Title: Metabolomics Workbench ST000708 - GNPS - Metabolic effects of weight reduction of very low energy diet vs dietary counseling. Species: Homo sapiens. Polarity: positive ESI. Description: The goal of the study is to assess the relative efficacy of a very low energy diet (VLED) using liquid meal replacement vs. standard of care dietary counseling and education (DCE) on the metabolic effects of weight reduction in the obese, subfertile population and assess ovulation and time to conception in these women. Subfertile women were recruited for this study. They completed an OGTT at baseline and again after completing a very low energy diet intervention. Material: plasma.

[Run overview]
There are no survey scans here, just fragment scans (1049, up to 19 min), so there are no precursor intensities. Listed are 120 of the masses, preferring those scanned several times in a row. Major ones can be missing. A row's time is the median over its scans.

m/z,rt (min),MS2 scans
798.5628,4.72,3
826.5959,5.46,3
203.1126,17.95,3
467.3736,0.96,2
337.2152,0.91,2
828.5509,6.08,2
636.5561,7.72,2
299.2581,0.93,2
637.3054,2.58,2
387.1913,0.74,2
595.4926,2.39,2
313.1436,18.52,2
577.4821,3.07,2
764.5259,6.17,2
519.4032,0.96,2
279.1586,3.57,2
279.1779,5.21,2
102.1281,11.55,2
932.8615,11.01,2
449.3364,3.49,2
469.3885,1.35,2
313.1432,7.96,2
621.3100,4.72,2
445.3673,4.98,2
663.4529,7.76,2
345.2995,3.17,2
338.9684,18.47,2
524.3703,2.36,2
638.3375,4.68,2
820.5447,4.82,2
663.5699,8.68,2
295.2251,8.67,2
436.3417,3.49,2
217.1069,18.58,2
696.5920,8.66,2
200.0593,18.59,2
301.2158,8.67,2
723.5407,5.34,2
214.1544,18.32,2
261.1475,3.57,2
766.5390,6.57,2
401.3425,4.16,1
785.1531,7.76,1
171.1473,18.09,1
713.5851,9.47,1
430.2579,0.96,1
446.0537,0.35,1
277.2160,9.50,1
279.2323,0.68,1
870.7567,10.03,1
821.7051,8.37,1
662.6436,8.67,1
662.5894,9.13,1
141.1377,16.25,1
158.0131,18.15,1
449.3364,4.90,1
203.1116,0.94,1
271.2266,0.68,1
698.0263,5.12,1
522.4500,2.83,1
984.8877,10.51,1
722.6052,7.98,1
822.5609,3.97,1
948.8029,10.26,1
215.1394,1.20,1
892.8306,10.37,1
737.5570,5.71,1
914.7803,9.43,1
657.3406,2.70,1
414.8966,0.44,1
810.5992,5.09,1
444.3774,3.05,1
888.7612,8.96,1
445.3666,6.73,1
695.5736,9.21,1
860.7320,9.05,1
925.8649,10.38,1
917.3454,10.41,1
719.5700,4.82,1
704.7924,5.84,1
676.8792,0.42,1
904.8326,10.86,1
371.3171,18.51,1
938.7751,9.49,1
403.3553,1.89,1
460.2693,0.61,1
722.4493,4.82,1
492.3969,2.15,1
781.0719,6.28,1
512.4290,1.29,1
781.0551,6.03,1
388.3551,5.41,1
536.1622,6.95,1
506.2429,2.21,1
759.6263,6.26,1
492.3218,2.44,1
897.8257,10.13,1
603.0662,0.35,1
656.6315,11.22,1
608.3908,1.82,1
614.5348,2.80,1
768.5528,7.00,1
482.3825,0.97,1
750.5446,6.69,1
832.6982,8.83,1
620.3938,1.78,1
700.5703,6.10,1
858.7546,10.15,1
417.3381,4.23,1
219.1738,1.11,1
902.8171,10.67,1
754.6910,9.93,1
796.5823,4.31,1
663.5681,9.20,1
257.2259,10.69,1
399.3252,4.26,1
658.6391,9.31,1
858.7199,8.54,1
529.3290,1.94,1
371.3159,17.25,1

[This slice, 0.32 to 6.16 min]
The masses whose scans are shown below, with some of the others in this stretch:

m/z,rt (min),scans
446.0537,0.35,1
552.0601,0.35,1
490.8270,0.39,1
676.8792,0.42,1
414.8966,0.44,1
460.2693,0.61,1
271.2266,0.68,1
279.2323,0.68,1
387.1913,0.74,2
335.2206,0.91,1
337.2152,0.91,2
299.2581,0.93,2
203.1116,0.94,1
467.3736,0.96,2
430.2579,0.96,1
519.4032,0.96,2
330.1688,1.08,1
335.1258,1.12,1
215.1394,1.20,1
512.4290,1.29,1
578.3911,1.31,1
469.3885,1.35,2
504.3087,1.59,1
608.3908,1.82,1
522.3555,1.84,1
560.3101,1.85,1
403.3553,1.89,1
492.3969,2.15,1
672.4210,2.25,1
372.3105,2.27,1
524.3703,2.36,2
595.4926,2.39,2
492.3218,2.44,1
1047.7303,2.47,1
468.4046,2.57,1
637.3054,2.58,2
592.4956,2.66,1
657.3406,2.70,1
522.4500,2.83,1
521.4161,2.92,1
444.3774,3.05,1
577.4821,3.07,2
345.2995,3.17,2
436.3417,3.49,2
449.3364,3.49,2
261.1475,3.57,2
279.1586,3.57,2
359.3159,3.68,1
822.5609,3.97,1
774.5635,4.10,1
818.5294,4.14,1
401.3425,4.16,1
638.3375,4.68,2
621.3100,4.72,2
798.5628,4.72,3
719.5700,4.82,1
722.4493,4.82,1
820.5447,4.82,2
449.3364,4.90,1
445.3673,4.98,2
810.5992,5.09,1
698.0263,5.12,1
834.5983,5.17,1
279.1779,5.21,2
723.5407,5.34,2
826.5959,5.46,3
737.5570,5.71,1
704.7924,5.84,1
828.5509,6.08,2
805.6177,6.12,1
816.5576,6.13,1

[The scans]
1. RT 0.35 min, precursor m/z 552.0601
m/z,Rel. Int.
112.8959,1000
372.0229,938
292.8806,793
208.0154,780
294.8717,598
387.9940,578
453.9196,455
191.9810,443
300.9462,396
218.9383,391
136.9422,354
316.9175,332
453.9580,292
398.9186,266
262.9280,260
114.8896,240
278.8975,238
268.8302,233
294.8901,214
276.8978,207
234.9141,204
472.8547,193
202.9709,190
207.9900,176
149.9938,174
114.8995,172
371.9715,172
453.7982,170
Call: Likely inorganic or metal-containing ion.

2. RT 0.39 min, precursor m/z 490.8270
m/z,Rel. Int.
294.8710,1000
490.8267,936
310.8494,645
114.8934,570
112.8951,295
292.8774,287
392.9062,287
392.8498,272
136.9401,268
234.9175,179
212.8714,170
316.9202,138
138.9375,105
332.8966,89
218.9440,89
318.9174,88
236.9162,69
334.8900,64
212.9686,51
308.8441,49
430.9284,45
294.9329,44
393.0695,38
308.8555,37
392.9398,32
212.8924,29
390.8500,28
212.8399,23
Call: Likely inorganic or metal-containing ion.

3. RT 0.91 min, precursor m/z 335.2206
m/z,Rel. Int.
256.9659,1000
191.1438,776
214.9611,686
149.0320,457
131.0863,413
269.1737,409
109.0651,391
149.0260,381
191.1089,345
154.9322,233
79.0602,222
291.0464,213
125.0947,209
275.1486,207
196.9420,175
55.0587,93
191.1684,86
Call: Fragments with one fitting formula: 131.0863 C10H11+, 109.0651 C7H9O+. No confident formula. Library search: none.

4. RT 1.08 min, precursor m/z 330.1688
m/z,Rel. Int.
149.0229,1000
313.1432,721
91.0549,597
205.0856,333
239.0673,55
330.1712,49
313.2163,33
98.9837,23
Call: [M+NH4]+ of C19H20O4: Benzyl butyl phthalate, CCCCOC(=O)c1ccccc1C(=O)OCc1ccccc1, or an isomer much like it.
Assigned peaks:
- 91.0549 C7H7+
- 149.0229 C8H5O3+ loss of C11H19NO
- 205.0856 C12H13O3+ loss of C7H11NO
- 313.1432 C19H21O4+ loss of NH3
- 330.1712 precursor

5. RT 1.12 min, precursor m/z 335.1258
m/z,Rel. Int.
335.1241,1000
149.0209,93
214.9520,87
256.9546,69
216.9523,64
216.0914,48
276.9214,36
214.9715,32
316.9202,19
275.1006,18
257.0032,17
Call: Comes out with scan 4, and together they fit one molecule, C19H20O4, as [M+NH4]+ there and [M+Na]+ here. That would make the ion C19H20NaO4+.

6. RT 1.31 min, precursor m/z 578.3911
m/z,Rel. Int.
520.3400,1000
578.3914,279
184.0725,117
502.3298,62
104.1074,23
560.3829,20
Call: No confident formula. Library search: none.

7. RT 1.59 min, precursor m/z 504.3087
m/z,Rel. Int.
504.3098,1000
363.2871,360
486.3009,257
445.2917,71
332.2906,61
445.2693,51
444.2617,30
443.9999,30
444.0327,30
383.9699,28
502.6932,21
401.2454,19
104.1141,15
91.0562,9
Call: [M+H]+ of LPE 20:3, C25H46NO7P (rule-based lipid annotation).
Assigned peaks:
- 363.2871 C23H39O3+ loss of C2H8NO4P
- 401.2454 C21H38O5P+ loss of C4H9NO2
- 445.2693 C23H42O6P+ loss of C2H5NO
- 504.3098 precursor

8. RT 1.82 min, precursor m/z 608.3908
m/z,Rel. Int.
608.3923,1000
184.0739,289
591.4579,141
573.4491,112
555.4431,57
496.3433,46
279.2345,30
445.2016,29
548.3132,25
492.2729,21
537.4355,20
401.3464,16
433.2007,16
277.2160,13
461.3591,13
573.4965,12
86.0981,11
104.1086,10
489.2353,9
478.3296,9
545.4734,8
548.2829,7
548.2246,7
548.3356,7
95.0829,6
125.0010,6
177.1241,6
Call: Ion formula probably C30H59NO9P+.

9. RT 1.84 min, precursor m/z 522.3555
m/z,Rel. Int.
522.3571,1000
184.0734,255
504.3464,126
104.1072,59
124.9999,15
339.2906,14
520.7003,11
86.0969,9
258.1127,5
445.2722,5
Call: LPC 18:1, C26H52NO7P, [M+H]+; lysophosphatidylcholine by its class-specific fragments. The chain is known only by its carbons and double bonds.
Assigned peaks:
- 104.1072 C5H14NO+
- 124.9999 C2H6O4P+
- 184.0734 C5H15NO4P+
- 339.2906 C21H39O3+ loss of C5H14NO4P
- 504.3464 C26H51NO6P+ loss of H2O
- 522.3571 precursor

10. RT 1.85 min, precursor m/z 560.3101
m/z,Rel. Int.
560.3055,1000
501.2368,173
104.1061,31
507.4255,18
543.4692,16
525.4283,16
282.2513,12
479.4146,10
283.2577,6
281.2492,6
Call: Appears at about the same time as scan 9, and together they fit one molecule, C26H52NO7P, as [M+H]+ there and [M+K]+ here. Going by this scan only: Mass differences fit C3H9N to 501.2368. Fragments with one fitting formula: 104.1061 C5H14NO+. No confident formula. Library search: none.

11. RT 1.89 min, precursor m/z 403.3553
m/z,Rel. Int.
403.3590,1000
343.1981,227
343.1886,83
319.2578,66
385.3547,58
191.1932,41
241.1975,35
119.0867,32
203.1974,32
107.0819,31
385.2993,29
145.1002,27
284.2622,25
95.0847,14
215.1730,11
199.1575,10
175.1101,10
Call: Fragments with one fitting formula: 145.1002 C11H13+, 95.0847 C7H11+. No confident formula. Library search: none.

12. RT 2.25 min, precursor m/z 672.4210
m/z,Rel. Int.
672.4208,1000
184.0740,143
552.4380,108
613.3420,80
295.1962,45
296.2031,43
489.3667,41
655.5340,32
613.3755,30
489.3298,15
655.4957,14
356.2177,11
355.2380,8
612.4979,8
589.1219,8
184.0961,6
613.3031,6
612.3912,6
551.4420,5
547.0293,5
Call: Ion formula probably C33H64NNaO9P+. Class: Glycerophospholipids. This scan alone may not settle the call.
Assigned peaks:
- 184.0961 C9H14NO3+
- 489.3298 C24H51NaO6P+ loss of C9H13NO3
- 489.3667 C25H55NaO5P+ loss of C8H9NO4
- 552.4380 C29H63NO6P+ loss of C4HNaO3
- 672.4208 precursor

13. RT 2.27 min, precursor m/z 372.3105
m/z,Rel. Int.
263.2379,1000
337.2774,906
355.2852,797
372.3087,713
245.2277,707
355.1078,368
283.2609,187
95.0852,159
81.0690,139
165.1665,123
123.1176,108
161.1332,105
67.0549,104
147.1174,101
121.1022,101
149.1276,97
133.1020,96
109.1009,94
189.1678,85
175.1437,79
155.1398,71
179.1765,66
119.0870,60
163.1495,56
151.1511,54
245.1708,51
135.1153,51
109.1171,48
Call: [M+NH4]+ of MG 18:2, C21H38O4.
Assigned peaks:
- 67.0549 C5H7+
- 81.0690 C6H9+
- 95.0852 C7H11+
- 109.1009 C8H13+
- 123.1176 C9H15+
- 133.1020 C10H13+
- 147.1174 C11H15+
- 161.1332 C12H17+
- 245.2277 C18H29+
- 263.2379 C18H31O+
- 355.2852 C21H39O4+ loss of NH3
- 372.3087 precursor

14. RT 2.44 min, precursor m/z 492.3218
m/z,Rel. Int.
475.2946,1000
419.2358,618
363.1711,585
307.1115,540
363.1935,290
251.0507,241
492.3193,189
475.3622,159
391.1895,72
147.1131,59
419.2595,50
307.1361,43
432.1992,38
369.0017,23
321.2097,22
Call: Composition C28H47NO4P+; not identified further. Class: Organic phosphoric acids and derivatives.
Assigned peaks:
- 363.1711 C20H28O4P+ loss of C8H19N
- 363.1935 C20H30NO3P+•
- 419.2358 C24H36O4P+ loss of C4H11N
- 475.2946 C28H44O4P+ loss of NH3
- 492.3193 precursor

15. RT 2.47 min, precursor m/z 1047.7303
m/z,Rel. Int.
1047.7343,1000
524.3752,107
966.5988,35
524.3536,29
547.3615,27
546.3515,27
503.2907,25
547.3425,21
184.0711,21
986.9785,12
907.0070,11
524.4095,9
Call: Ion formula probably C52H109N2O14P2+. This ion alone may not settle the call.

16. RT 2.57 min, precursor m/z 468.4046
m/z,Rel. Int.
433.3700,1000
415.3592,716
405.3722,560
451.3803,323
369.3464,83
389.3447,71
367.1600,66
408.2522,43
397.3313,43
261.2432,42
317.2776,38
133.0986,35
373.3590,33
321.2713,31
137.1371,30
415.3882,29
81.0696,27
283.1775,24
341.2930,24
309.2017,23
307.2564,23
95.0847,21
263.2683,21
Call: Level 4: C28H54NO4+.
Assigned peaks:
- 261.2432 C15H33O3+
- 397.3313 C24H45O4+ loss of C4H9N
- 405.3722 C27H49O2+ loss of CH5NO2
- 415.3592 C28H47O2+ loss of 2 H2O + NH3
- 433.3700 C28H49O3+ loss of H2O + NH3
- 451.3803 C28H51O4+ loss of NH3

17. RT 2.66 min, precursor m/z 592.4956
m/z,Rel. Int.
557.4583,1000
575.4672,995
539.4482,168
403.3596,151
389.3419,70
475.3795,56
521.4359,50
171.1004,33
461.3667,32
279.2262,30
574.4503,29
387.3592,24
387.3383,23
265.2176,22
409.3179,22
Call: Likely formula C36H62O5 ([M+NH4]+, ion C36H66NO5+).
Assigned peaks:
- 389.3419 C26H45O2+
- 475.3795 C30H51O4+ loss of C6H15NO
- 521.4359 C36H57O2+
- 539.4482 C36H59O3+ loss of 2 H2O + NH3
- 557.4583 C36H61O4+ loss of H2O + NH3
- 575.4672 C36H63O5+ loss of NH3

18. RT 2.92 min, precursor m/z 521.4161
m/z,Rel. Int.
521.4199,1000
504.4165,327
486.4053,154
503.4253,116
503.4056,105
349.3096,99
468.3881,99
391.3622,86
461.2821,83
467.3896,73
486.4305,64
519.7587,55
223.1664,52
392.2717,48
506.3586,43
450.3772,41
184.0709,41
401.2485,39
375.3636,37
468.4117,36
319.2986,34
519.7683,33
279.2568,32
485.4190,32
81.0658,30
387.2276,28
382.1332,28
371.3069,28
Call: Mass differences fit H2O to 503.4056. No confident formula. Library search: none.

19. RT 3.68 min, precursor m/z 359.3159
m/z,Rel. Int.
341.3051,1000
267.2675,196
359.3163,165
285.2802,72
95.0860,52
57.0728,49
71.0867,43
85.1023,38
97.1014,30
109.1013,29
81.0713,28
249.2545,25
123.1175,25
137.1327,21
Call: C21H42O4, [M+H]+: MG 18:0 or an isomer (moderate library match). The spectrum gives chain length, not branching or attachment site. Class: monoacylglycerol.
Assigned peaks:
- 95.0860 C7H11+
- 97.1014 C7H13+
- 109.1013 C8H13+
- 123.1175 C9H15+
- 137.1327 C10H17+
- 267.2675 C18H35O+ loss of C3H8O3
- 285.2802 C18H37O2+ loss of C3H6O2
- 341.3051 C21H41O3+ loss of H2O
- 359.3163 precursor

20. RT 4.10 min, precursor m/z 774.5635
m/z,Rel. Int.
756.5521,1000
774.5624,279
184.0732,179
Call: Probably PC 34:2;O, C42H80NO9P, as [M+H]+.
Assigned peaks:
- 184.0732 C5H15NO4P+
- 756.5521 C42H79NO8P+ loss of H2O
- 774.5624 precursor

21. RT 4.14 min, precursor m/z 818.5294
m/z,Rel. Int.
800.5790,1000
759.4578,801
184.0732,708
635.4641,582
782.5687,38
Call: Comes out with scan 20, and together they fit one molecule, C42H80NO9P, as [M+H]+ there and [M+2Na-H]+ here. Without that clue: Ion formula probably C44H78NNaO9P+. This ion alone may not settle the call.
Assigned peaks:
- 759.4578 C41H69NaO9P+ loss of C3H9N

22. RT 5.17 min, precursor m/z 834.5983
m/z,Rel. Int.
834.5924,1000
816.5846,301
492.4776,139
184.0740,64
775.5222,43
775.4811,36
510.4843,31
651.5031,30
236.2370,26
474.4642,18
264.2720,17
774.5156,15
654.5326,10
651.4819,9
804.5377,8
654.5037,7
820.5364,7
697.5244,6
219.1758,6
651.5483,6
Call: Tentatively the lipid Hex2Cer 32:1;O2 (C44H83NO13, [M+H]+).
Assigned peaks:
- 236.2370 C16H30N+
- 474.4642 C32H60NO+
- 492.4776 C32H62NO2+
- 651.5031 C35H71O10+ loss of C9H13NO3
- 775.5222 C41H75O13+ loss of C3H9N
- 816.5846 C44H82NO12+ loss of H2O
- 834.5924 precursor

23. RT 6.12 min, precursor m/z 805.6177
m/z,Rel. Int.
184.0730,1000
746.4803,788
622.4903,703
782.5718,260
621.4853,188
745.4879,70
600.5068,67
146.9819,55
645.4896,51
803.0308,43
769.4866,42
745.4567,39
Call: Ion formula probably C45H87N2NaO6P+. This ion alone may not settle the call.

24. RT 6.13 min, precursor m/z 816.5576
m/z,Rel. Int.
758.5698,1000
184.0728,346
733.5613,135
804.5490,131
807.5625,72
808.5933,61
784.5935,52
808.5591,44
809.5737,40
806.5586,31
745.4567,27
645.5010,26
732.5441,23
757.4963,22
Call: Ion formula probably C45H80NNaO8P+.

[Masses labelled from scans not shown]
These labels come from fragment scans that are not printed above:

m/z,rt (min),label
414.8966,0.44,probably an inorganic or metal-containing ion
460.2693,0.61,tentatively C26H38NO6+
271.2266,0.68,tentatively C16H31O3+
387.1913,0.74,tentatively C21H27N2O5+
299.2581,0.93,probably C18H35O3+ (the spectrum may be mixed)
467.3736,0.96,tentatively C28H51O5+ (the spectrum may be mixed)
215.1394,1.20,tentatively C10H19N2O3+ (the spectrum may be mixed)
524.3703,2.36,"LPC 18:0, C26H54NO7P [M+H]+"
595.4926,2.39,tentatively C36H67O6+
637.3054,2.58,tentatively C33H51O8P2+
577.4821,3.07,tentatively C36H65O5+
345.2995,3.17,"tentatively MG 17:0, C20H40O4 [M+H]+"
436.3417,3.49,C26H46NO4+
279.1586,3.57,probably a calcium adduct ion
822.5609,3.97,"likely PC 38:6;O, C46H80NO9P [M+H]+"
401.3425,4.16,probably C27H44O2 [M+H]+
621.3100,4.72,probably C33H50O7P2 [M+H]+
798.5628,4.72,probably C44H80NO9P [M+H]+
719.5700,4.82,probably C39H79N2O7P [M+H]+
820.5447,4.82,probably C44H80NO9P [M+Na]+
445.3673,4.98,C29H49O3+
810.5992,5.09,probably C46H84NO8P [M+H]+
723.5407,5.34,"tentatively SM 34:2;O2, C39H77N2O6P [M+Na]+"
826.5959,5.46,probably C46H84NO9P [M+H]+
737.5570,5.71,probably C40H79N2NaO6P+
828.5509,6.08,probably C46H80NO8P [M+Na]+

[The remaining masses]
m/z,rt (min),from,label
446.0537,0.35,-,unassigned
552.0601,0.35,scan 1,probably an inorganic or metal-containing ion
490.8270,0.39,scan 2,probably an inorganic or metal-containing ion
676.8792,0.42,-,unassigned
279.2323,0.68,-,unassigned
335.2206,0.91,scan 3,unassigned
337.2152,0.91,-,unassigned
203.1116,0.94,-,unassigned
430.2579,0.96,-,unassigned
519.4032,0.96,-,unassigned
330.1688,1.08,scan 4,"Benzyl butyl phthalate or an isomer, C19H20O4 [M+NH4]+, usually a lab contaminant"
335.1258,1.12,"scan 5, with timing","probably [M+Na]+ of the molecule that gives 330.1688 (Benzyl butyl phthalate or an isomer), usually a lab contaminant"
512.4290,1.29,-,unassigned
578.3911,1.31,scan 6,unassigned
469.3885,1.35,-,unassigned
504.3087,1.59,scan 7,"LPE 20:3, C25H46NO7P [M+H]+"
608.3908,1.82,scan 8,tentatively C30H59NO9P+
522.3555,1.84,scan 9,"LPC 18:1, C26H52NO7P [M+H]+"
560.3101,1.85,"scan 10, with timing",probably [M+K]+ of the molecule that gives 522.3555 (LPC 18:1)
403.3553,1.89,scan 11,unassigned
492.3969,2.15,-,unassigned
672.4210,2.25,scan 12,tentatively C33H64NNaO9P+
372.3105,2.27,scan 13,"MG 18:2, C21H38O4 [M+NH4]+"
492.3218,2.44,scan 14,C28H47NO4P+
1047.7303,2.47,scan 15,tentatively C52H109N2O14P2+
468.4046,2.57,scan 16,C28H54NO4+
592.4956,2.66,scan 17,probably C36H62O5 [M+NH4]+
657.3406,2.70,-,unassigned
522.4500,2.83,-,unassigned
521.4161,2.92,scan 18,unassigned
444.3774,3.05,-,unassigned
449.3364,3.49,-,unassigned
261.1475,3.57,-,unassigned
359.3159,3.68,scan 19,"tentatively MG 18:0 or an isomer, C21H42O4 [M+H]+"
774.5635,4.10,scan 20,"likely PC 34:2;O, C42H80NO9P [M+H]+"
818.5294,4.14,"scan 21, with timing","tentatively C44H78NNaO9P+, though it may just be [M+2Na-H]+ of the molecule that gives 774.5635 (likely PC 34:2;O)"
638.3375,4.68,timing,probably [M+NH4]+ of the molecule that gives 621.3100 (C33H50O7P2)
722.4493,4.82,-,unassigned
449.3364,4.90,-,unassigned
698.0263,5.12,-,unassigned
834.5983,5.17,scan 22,"tentatively Hex2Cer 32:1;O2, C44H83NO13 [M+H]+"
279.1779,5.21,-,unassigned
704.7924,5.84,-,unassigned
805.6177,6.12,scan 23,tentatively C45H87N2NaO6P+
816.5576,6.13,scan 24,tentatively C45H80NNaO8P+

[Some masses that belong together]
- At 1.08 min, 2 masses probably come from one molecule, Benzyl butyl phthalate or an isomer (C19H20O4), usually a lab contaminant: 330.1688 [M+NH4]+ and 335.1258 [M+Na]+.
- At 1.84 min, 2 masses probably come from one molecule, LPC 18:1 (C26H52NO7P): 522.3555 [M+H]+ and 560.3101 [M+K]+.
- At 4.72 min, 2 masses probably come from one molecule, C33H50O7P2: 621.3100 [M+H]+ and 638.3375 [M+NH4]+.